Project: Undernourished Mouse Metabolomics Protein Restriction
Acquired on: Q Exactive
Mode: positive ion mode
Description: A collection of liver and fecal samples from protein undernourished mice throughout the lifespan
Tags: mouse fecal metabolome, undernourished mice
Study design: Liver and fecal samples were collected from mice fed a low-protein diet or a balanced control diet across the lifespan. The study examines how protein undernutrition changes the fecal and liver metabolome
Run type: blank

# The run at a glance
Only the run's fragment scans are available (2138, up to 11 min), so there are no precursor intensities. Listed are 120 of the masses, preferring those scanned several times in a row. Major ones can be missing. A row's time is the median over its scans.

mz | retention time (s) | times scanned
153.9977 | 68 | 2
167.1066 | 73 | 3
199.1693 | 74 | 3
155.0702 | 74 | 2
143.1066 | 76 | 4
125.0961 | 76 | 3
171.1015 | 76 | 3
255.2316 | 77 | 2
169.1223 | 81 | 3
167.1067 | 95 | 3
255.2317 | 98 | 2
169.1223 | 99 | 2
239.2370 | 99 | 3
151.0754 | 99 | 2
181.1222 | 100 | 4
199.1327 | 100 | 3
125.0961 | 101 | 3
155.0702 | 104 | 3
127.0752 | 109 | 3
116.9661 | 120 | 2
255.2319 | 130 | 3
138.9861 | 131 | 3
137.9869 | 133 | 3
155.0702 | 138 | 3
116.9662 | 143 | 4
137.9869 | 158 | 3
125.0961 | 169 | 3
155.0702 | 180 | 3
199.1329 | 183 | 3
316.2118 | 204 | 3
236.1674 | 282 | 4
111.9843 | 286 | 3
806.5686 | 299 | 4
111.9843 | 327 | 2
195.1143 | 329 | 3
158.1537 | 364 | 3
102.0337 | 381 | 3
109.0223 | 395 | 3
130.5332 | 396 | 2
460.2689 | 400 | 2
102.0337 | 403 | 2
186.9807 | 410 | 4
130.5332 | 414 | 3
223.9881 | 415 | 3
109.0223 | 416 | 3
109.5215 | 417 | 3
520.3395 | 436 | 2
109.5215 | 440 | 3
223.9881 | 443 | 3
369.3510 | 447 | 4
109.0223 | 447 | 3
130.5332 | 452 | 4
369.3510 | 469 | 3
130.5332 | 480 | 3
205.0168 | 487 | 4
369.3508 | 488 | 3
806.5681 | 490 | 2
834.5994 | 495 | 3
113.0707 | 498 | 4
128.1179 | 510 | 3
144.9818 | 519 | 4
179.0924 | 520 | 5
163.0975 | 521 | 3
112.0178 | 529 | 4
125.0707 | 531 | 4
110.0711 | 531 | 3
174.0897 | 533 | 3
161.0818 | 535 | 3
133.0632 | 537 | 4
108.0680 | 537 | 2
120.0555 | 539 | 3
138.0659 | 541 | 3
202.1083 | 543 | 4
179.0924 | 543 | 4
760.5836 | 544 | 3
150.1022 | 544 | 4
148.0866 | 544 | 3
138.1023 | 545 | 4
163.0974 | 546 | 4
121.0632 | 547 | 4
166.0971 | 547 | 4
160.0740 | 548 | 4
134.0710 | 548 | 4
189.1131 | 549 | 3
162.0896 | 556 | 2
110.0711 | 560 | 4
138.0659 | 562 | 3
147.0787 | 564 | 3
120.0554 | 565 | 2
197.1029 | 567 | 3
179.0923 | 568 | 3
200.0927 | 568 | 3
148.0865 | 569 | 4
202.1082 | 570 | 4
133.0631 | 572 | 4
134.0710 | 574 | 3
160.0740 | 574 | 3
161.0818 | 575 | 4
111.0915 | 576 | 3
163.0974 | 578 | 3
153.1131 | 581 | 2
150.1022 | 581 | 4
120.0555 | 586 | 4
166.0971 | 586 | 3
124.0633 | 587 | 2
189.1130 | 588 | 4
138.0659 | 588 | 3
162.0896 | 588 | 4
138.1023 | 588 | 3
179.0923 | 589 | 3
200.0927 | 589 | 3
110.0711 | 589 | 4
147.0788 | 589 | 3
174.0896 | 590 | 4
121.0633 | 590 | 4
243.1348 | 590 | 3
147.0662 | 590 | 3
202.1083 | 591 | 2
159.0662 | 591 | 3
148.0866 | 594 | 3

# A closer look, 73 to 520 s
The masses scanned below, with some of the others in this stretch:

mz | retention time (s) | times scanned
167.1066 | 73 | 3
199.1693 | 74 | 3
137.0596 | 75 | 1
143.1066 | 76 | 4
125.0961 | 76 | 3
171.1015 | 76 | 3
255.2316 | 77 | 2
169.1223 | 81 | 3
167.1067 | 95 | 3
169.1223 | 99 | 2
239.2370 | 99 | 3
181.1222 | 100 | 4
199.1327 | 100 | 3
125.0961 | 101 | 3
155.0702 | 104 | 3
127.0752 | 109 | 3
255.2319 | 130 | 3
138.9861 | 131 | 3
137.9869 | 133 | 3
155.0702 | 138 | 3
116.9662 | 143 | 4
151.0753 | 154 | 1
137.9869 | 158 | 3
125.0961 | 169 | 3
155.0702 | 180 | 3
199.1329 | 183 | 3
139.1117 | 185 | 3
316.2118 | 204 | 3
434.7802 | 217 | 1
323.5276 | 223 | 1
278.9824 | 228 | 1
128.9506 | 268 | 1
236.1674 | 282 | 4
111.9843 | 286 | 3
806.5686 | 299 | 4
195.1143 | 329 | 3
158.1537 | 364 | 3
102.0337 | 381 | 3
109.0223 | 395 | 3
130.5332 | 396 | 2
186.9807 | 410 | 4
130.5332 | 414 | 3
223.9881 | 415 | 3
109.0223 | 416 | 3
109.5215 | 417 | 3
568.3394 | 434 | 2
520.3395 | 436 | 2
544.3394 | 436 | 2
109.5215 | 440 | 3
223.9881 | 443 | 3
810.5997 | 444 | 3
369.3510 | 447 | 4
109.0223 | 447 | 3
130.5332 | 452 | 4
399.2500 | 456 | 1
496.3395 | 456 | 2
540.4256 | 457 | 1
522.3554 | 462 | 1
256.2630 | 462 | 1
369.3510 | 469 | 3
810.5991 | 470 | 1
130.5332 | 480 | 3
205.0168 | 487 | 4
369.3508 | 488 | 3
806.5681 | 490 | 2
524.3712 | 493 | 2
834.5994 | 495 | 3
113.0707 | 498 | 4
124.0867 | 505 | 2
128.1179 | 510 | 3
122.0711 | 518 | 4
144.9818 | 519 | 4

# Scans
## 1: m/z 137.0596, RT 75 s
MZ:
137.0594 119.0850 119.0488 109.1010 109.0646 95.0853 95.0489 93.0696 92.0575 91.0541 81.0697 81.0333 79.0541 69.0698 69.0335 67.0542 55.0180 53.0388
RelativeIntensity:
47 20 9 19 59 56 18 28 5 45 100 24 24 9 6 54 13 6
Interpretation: Ion C8H9O2+, likely [M+H]+ of C8H8O2; structure open. Estimated probability 0.79.
Peak formulas, by exact mass:
- m/z 53.0388 C4H5+ (loss of C4H4O2)
- m/z 55.0180 C3H3O+ (loss of C5H6O)
- m/z 67.0542 C5H7+ (loss of C3H2O2)
- m/z 69.0335 C4H5O+ (loss of C4H4O)
- m/z 79.0541 C6H7+ (loss of C2H2O2)
- m/z 81.0333 C5H5O+ (loss of C3H4O)
- m/z 81.0697 C6H9+ (loss of C2O2)
- m/z 91.0541 C7H7+ (loss of CH2O2)
- m/z 93.0696 C7H9+ (loss of CO2)
- m/z 95.0489 C6H7O+ (loss of C2H2O)
- m/z 109.0646 C7H9O+ (loss of CO)
- m/z 119.0488 C8H7O+ (loss of H2O)
- m/z 137.0594 C8H9O2+ precursor
Ranked candidates for C8H8O2 [M+H]+:
- Phenylacetic acid, O=C(O)Cc1ccccc1: 10%
- 4-Hydroxyphenylacetaldehyde, O=CCc1ccc(O)cc1: 4%
- other: 86%

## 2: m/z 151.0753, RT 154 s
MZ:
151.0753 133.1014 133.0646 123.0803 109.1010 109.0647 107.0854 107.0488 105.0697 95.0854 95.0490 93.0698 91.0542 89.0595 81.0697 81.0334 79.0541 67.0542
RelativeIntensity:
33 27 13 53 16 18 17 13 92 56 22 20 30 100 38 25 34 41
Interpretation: Ion formula C9H11O2+; adduct and structure open. Estimated probability 1.00.
Peak formulas, by exact mass:
- m/z 67.0542 C5H7+ (loss of C4H4O2)
- m/z 79.0541 C6H7+ (loss of C3H4O2)
- m/z 81.0334 C5H5O+ (loss of C4H6O)
- m/z 81.0697 C6H9+ (loss of C3H2O2)
- m/z 91.0542 C7H7+ (loss of C2H4O2)
- m/z 93.0698 C7H9+ (loss of C2H2O2)
- m/z 95.0490 C6H7O+ (loss of C3H4O)
- m/z 95.0854 C7H11+ (loss of C2O2)
- m/z 105.0697 C8H9+ (loss of CH2O2)
- m/z 107.0488 C7H7O+ (loss of C2H4O)
- m/z 107.0854 C8H11+ (loss of CO2)
- m/z 109.0647 C7H9O+ (loss of C2H2O)
- m/z 123.0803 C8H11O+ (loss of CO)
- m/z 133.0646 C9H9O+ (loss of H2O)
- m/z 151.0753 C9H11O2+ precursor

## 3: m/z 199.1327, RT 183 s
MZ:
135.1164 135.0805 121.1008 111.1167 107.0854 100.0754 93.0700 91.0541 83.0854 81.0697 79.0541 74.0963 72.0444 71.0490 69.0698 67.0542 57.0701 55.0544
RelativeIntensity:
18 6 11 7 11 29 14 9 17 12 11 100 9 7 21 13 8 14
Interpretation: Ion formula C11H19O3+; adduct and structure open. Estimated probability 0.99.
Peak formulas, by exact mass:
- m/z 55.0544 C4H7+ (loss of C7H12O3)
- m/z 57.0701 C4H9+ (loss of C7H10O3)
- m/z 67.0542 C5H7+ (loss of C6H12O3)
- m/z 69.0698 C5H9+ (loss of C6H10O3)
- m/z 71.0490 C4H7O+ (loss of C7H12O2)
- m/z 79.0541 C6H7+ (loss of C5H12O3)
- m/z 81.0697 C6H9+ (loss of C5H10O3)
- m/z 83.0854 C6H11+ (loss of C5H8O3)
- m/z 91.0541 C7H7+
- m/z 93.0700 C7H9+ (loss of C4H10O3)
- m/z 107.0854 C8H11+ (loss of C3H8O3)
- m/z 111.1167 C8H15+ (loss of C3H4O3)
- m/z 121.1008 C9H13+ (loss of C2H6O3)
- m/z 135.0805 C9H11O+
- m/z 135.1164 C10H15+ (loss of CH2O2 + H2O)

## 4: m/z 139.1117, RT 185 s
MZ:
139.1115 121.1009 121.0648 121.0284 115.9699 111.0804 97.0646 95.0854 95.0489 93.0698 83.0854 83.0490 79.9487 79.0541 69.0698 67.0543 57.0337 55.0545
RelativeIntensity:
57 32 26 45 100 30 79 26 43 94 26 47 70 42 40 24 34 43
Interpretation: Ion formula C9H15O+; adduct and structure open. Estimated probability 1.00.
Peak formulas, by exact mass:
- m/z 55.0545 C4H7+ (loss of C5H8O)
- m/z 57.0337 C3H5O+ (loss of C6H10)
- m/z 67.0543 C5H7+ (loss of C4H8O)
- m/z 69.0698 C5H9+ (loss of C4H6O)
- m/z 79.0541 C6H7+ (loss of C3H8O)
- m/z 83.0490 C5H7O+ (loss of C4H8)
- m/z 83.0854 C6H11+ (loss of C3H4O)
- m/z 93.0698 C7H9+ (loss of C2H6O)
- m/z 95.0489 C6H7O+ (loss of C3H8)
- m/z 95.0854 C7H11+ (loss of C2H4O)
- m/z 97.0646 C6H9O+ (loss of C3H6)
- m/z 111.0804 C7H11O+ (loss of C2H4)
- m/z 121.1009 C9H13+ (loss of H2O)
- m/z 139.1115 C9H15O+ precursor

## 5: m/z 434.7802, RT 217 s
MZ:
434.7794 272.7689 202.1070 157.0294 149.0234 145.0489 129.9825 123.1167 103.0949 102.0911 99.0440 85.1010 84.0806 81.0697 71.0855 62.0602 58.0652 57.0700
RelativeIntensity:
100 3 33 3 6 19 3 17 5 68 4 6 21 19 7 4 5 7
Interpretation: By mass alone: 123.1167 C9H15+, 102.0911 C5H12NO+, 99.0440 C5H7O2+, 85.1010 C6H13+, 84.0806 C5H10N+, 81.0697 C6H9+, 71.0855 C5H11+, 62.0602 C2H8NO+, 58.0652 C3H8N+, 57.0700 C4H9+.

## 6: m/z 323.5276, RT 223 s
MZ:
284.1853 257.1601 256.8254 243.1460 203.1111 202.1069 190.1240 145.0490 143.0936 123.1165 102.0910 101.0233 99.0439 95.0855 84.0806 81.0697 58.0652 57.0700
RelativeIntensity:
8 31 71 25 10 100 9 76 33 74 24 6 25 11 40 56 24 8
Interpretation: By mass alone: 123.1165 C9H15+, 102.0910 C5H12NO+, 101.0233 C4H5O3+, 99.0439 C5H7O2+, 95.0855 C7H11+, 84.0806 C5H10N+, 81.0697 C6H9+, 58.0652 C3H8N+, 57.0700 C4H9+.

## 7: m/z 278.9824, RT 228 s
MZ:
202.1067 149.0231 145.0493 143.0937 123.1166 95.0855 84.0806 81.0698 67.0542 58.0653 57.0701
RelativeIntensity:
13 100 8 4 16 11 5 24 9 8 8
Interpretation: By mass alone: 67.0542 C5H7+, 58.0653 C3H8N+, 57.0701 C4H9+.

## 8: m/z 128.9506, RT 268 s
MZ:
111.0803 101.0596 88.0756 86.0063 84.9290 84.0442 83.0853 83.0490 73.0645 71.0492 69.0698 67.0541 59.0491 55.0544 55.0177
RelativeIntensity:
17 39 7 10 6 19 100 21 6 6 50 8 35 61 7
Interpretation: No confident match or formula.

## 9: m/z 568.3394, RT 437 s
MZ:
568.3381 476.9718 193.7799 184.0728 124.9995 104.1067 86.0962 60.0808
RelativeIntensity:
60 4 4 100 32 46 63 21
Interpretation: [M+H]+ of LPC 22:6, C30H50NO7P (rule-based lipid annotation).
Peak formulas, by exact mass:
- m/z 60.0808 C3H10N+
- m/z 86.0962 C5H12N+
- m/z 104.1067 C5H14NO+
- m/z 124.9995 C2H6O4P+
- m/z 184.0728 C5H15NO4P+
- m/z 568.3381 C30H51NO7P+ precursor

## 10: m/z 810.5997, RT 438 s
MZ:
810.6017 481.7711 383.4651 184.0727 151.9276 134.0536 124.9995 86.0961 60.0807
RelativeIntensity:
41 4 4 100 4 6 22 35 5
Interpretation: Lipid: PC 38:4 (C46H84NO8P, [M+H]+).
Peak formulas, by exact mass:
- m/z 60.0807 C3H10N+
- m/z 86.0961 C5H12N+
- m/z 124.9995 C2H6O4P+
- m/z 184.0727 C5H15NO4P+
- m/z 810.6017 C46H85NO8P+ precursor

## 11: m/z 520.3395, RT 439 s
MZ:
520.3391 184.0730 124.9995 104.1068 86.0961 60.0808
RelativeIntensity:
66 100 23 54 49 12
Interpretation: [M+H]+ of LPC 18:2, C26H50NO7P (rule-based lipid annotation).
Peak formulas, by exact mass:
- m/z 60.0808 C3H10N+
- m/z 86.0961 C5H12N+
- m/z 104.1068 C5H14NO+
- m/z 124.9995 C2H6O4P+
- m/z 184.0730 C5H15NO4P+
- m/z 520.3391 C26H51NO7P+ precursor

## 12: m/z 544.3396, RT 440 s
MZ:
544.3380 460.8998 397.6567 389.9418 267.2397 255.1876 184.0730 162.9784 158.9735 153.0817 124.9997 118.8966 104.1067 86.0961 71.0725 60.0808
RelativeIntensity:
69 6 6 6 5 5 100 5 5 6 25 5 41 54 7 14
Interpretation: [M+H]+ of LPC 20:4, C28H50NO7P (rule-based lipid annotation).
Peak formulas, by exact mass:
- m/z 60.0808 C3H10N+
- m/z 86.0961 C5H12N+
- m/z 104.1067 C5H14NO+
- m/z 124.9997 C2H6O4P+
- m/z 162.9784 C4H4O5P+
- m/z 184.0730 C5H15NO4P+
- m/z 544.3380 C28H51NO7P+ precursor

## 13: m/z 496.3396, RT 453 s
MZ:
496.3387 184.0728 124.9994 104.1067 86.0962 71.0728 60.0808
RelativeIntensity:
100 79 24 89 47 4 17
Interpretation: Lipid: LPC 16:0 (C24H50NO7P, [M+H]+).
Peak formulas, by exact mass:
- m/z 60.0808 C3H10N+
- m/z 86.0962 C5H12N+
- m/z 104.1067 C5H14NO+
- m/z 124.9994 C2H6O4P+
- m/z 184.0728 C5H15NO4P+
- m/z 496.3387 C24H51NO7P+ precursor

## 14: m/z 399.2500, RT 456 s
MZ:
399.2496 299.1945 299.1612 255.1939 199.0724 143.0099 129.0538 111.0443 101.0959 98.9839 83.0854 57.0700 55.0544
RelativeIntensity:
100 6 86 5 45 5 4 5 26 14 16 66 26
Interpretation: Tri(butoxyethyl)phosphate, C18H39O7P, [M+H]+, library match (level 2). SMILES CCCCOCCOP(=O)(OCCOCCCC)OCCOCCCC.
Peak formulas, by exact mass:
- m/z 55.0544 C4H7+
- m/z 57.0700 C4H9+
- m/z 83.0854 C6H11+
- m/z 98.9839 H4O4P+
- m/z 101.0959 C6H13O+
- m/z 143.0099 C2H8O5P+
- m/z 199.0724 C6H16O5P+
- m/z 299.1612 C12H28O6P+ (loss of C6H12O)
- m/z 399.2496 C18H40O7P+ precursor

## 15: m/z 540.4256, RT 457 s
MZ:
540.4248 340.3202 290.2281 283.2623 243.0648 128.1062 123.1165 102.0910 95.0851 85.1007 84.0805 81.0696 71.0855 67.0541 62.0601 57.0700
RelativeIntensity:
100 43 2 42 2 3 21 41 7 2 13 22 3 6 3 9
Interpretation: Ion formula C31H58NO6+; adduct and structure open. Estimated probability 0.97.
Peak formulas, by exact mass:
- m/z 57.0700 C4H9+
- m/z 62.0601 C2H8NO+
- m/z 67.0541 C5H7+
- m/z 71.0855 C5H11+
- m/z 81.0696 C6H9+
- m/z 84.0805 C5H10N+
- m/z 85.1007 C6H13+
- m/z 95.0851 C7H11+
- m/z 102.0910 C5H12NO+
- m/z 123.1165 C9H15+
- m/z 128.1062 C7H14NO+
- m/z 283.2623 C18H35O2+
- m/z 340.3202 C21H42NO2+
- m/z 540.4248 C31H58NO6+ precursor

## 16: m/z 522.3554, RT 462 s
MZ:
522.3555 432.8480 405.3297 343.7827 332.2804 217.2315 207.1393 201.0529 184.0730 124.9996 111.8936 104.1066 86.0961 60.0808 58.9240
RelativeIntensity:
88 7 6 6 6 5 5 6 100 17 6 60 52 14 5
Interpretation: Lipid: LPC 18:1 (C26H52NO7P, [M+H]+). Double-bond position and branching are not determined.
Peak formulas, by exact mass:
- m/z 60.0808 C3H10N+
- m/z 86.0961 C5H12N+
- m/z 104.1066 C5H14NO+
- m/z 124.9996 C2H6O4P+
- m/z 184.0730 C5H15NO4P+
- m/z 522.3555 C26H53NO7P+ precursor

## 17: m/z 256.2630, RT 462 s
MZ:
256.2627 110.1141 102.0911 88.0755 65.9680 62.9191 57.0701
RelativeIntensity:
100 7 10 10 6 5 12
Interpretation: Ion C16H34NO+, likely [M+H]+ of C16H33NO; structure open. Estimated probability 0.91.
Peak formulas, by exact mass:
- m/z 57.0701 C4H9+ (loss of C12H25NO)
- m/z 88.0755 C4H10NO+ (loss of C12H24)
- m/z 102.0911 C5H12NO+ (loss of C11H22)
- m/z 256.2627 C16H34NO+ precursor
Ranked candidates for C16H33NO [M+H]+:
- 4-Dodecylmorpholine, CCCCCCCCCCCCN1CCOCC1: 26%
- Palmitamide, CCCCCCCCCCCCCCCC(N)=O: 9%
- other: 65%

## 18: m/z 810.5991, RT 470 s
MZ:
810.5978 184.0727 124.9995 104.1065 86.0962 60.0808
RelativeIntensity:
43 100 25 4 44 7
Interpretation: Lipid: PC 38:4 (C46H84NO8P, [M+H]+). Sum composition; the individual chains are not resolved.
Peak formulas, by exact mass:
- m/z 60.0808 C3H10N+
- m/z 86.0962 C5H12N+
- m/z 104.1065 C5H14NO+
- m/z 124.9995 C2H6O4P+
- m/z 184.0727 C5H15NO4P+
- m/z 810.5978 C46H85NO8P+ precursor

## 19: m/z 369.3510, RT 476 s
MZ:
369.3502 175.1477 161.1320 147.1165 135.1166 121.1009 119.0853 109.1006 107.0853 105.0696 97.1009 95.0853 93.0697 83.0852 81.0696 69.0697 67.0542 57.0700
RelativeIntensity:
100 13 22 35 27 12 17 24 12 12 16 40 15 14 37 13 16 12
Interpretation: Ion formula C27H45+; adduct and structure open. Estimated probability 1.00.
Peak formulas, by exact mass:
- m/z 57.0700 C4H9+
- m/z 67.0542 C5H7+
- m/z 69.0697 C5H9+
- m/z 81.0696 C6H9+
- m/z 83.0852 C6H11+
- m/z 93.0697 C7H9+
- m/z 95.0853 C7H11+
- m/z 97.1009 C7H13+
- m/z 105.0696 C8H9+
- m/z 107.0853 C8H11+
- m/z 109.1006 C8H13+
- m/z 119.0853 C9H11+
- m/z 121.1009 C9H13+
- m/z 135.1166 C10H15+
- m/z 147.1165 C11H15+
- m/z 161.1320 C12H17+
- m/z 175.1477 C13H19+ (loss of C14H26)
- m/z 369.3502 C27H45+ precursor

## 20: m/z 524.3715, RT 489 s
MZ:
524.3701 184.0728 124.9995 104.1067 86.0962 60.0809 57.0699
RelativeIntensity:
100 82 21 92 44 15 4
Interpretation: Fragments are those of a lysophosphatidylcholine. Mass fits LPC 18:0, C26H54NO7P, as [M+H]+.
Peak formulas, by exact mass:
- m/z 57.0699 C4H9+
- m/z 60.0809 C3H10N+
- m/z 86.0962 C5H12N+
- m/z 104.1067 C5H14NO+
- m/z 124.9995 C2H6O4P+
- m/z 184.0728 C5H15NO4P+
- m/z 524.3701 C26H55NO7P+ precursor

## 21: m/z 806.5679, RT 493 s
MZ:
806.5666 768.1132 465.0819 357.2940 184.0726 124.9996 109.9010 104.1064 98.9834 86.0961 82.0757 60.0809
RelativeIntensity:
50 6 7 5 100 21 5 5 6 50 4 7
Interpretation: Level 3: PC 38:6 | C46H80NO8P | [M+H]+.
Peak formulas, by exact mass:
- m/z 60.0809 C3H10N+
- m/z 86.0961 C5H12N+
- m/z 98.9834 H4O4P+
- m/z 104.1064 C5H14NO+
- m/z 124.9996 C2H6O4P+
- m/z 184.0726 C5H15NO4P+
- m/z 806.5666 C46H81NO8P+ precursor

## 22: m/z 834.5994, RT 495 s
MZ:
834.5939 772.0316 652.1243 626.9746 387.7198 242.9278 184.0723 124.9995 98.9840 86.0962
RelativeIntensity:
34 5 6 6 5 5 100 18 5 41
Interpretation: Lipid: PC 40:6 (C48H84NO8P, [M+H]+).
Peak formulas, by exact mass:
- m/z 86.0962 C5H12N+
- m/z 98.9840 H4O4P+
- m/z 124.9995 C2H6O4P+
- m/z 184.0723 C5H15NO4P+
- m/z 834.5939 C48H85NO8P+ precursor

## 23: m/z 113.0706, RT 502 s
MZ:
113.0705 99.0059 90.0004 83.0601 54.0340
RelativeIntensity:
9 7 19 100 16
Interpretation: Ion formula C5H9N2O+; adduct and structure open. Estimated probability 1.00.
Peak formulas, by exact mass:
- m/z 54.0340 C3H4N+ (loss of C2H5NO)
- m/z 83.0601 C4H7N2+ (loss of CH2O)
- m/z 113.0705 C5H9N2O+ precursor
Ranked candidates for C5H8N2O [M+H]+:
- 2H-pyrimidin-1-ylmethanol, OCN1C=CC=NC1: 24%
- N#CCCN1COC1 (in silico): 3%
- other: 73%

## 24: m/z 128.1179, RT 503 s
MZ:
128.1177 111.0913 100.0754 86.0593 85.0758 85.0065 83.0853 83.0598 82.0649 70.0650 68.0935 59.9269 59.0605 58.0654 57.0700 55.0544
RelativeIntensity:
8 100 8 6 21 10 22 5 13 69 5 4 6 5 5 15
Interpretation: Ion C6H14N3+, likely [M+H]+ of C6H13N3; structure open. Estimated probability 0.89.
Peak formulas, by exact mass:
- m/z 55.0544 C4H7+ (loss of C2H7N3)
- m/z 57.0700 C4H9+ (loss of C2H5N3)
- m/z 58.0654 C3H8N+ (loss of C3H6N2)
- m/z 59.0605 C2H7N2+ (loss of C4H7N)
- m/z 70.0650 C4H8N+ (loss of C2H6N2)
- m/z 82.0649 C5H8N+ (loss of CH6N2)
- m/z 83.0598 C4H7N2+ (loss of C2H7N)
- m/z 85.0758 C4H9N2+ (loss of C2H5N)
- m/z 111.0913 C6H11N2+ (loss of NH3)
- m/z 128.1177 C6H14N3+ precursor
Ranked candidates for C6H13N3 [M+H]+:
- 2-(2-methyl-4,5-dihydroimidazol-1-yl)ethanamine, CC1=NCCN1CCN: 23%
- (2-methyl-1,4,5,6-tetrahydropyrimidin-6-yl)methanamine, CC1=NCCC(CN)N1: 6%
- 2,6-dimethyl-1,4,5,6-tetrahydropyrimidin-4-amine, CC1=NC(N)CC(C)N1: 4%
- other: 67%

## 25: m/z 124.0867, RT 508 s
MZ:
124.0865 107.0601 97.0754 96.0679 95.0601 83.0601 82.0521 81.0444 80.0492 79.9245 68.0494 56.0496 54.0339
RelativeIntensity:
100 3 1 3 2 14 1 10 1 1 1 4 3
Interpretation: Ion formula C6H10N3+; adduct and structure open. Estimated probability 1.00.
Peak formulas, by exact mass:
- m/z 54.0339 C3H4N+ (loss of C3H6N2)
- m/z 56.0496 C3H6N+ (loss of C3H4N2)
- m/z 68.0494 C4H6N+ (loss of C2H4N2)
- m/z 80.0492 C5H6N+ (loss of CH4N2)
- m/z 81.0444 C4H5N2+ (loss of C2H5N)
- m/z 83.0601 C4H7N2+ (loss of C2H3N)
- m/z 95.0601 C5H7N2+ (loss of CH3N)
- m/z 97.0754 C5H9N2+ (loss of HCN)
- m/z 107.0601 C6H7N2+ (loss of NH3)
- m/z 124.0865 C6H10N3+ precursor

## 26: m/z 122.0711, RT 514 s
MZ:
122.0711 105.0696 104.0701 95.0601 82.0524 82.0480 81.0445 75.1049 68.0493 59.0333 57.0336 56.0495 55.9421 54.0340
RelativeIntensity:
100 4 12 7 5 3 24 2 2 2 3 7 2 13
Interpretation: Ion formula C6H8N3+; adduct and structure open. Estimated probability 1.00.
Peak formulas, by exact mass:
- m/z 54.0340 C3H4N+ (loss of C3H4N2)
- m/z 56.0495 C3H6N+ (loss of C3H2N2)
- m/z 68.0493 C4H6N+ (loss of C2H2N2)
- m/z 81.0445 C4H5N2+ (loss of C2H3N)
- m/z 95.0601 C5H7N2+ (loss of HCN)
- m/z 122.0711 C6H8N3+ precursor

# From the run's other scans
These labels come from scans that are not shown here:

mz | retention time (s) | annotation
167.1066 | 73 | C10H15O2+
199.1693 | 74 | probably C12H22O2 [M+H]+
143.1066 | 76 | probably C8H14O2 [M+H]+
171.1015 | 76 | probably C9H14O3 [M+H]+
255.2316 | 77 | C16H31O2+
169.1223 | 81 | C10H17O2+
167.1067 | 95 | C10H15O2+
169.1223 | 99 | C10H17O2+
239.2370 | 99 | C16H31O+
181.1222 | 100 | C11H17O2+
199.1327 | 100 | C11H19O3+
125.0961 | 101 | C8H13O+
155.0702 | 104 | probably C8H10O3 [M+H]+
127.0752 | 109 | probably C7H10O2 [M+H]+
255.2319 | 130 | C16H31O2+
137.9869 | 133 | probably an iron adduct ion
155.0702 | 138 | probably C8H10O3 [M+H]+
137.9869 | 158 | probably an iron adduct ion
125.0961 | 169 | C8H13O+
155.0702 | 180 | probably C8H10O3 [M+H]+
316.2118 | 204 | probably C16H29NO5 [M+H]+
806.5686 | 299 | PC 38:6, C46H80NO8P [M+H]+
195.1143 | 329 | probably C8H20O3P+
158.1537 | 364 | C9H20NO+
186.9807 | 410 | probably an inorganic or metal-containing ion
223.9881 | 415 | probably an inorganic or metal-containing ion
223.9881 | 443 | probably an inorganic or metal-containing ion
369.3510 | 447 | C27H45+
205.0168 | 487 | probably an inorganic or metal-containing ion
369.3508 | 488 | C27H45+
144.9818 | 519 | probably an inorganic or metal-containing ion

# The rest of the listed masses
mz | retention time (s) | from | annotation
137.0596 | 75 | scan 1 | probably C8H8O2 [M+H]+
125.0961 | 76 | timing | probably [M+H-H2O]+ of the molecule that gives 143.1066 (C8H14O2)
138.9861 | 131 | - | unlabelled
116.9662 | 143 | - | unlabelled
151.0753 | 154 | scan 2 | C9H11O2+
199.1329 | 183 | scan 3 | C11H19O3+
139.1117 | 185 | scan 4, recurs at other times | C9H15O+ (perhaps background, or a peak's tail)
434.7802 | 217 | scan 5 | unlabelled
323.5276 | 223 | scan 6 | unlabelled
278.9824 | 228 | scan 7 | unlabelled
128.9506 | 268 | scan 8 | unlabelled
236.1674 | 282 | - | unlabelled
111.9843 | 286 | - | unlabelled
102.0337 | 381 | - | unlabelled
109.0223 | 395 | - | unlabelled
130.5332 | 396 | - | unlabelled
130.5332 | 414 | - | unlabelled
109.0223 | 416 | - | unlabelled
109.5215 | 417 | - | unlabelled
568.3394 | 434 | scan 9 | LPC 22:6, C30H50NO7P [M+H]+
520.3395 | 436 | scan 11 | LPC 18:2, C26H50NO7P [M+H]+
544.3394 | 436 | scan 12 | LPC 20:4, C28H50NO7P [M+H]+
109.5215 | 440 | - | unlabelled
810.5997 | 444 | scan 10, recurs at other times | PC 38:4, C46H84NO8P [M+H]+ (perhaps background, or a peak's tail)
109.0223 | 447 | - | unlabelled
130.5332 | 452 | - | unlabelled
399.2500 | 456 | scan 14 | putatively Tri(butoxyethyl)phosphate, C18H39O7P [M+H]+, usually a lab contaminant
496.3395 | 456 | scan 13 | LPC 16:0, C24H50NO7P [M+H]+
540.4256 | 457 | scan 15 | C31H58NO6+
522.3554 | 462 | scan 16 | LPC 18:1, C26H52NO7P [M+H]+
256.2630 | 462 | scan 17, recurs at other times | probably C16H33NO [M+H]+ (perhaps background, or a peak's tail)
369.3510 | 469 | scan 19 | C27H45+
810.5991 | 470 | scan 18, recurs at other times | PC 38:4, C46H84NO8P [M+H]+ (perhaps background, or a peak's tail)
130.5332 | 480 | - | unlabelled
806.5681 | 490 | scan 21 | PC 38:6, C46H80NO8P [M+H]+
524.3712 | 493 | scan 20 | LPC 18:0, C26H54NO7P [M+H]+
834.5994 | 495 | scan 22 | PC 40:6, C48H84NO8P [M+H]+
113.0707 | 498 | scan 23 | C5H9N2O+
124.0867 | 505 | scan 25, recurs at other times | C6H10N3+ (perhaps background, or a peak's tail)
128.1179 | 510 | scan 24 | probably C6H13N3 [M+H]+
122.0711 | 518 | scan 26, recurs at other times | C6H8N3+ (perhaps background, or a peak's tail)

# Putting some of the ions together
- At 76 s, 2 masses probably come from one molecule, C8H14O2: 143.1066 [M+H]+ and 125.0961 [M+H-H2O]+.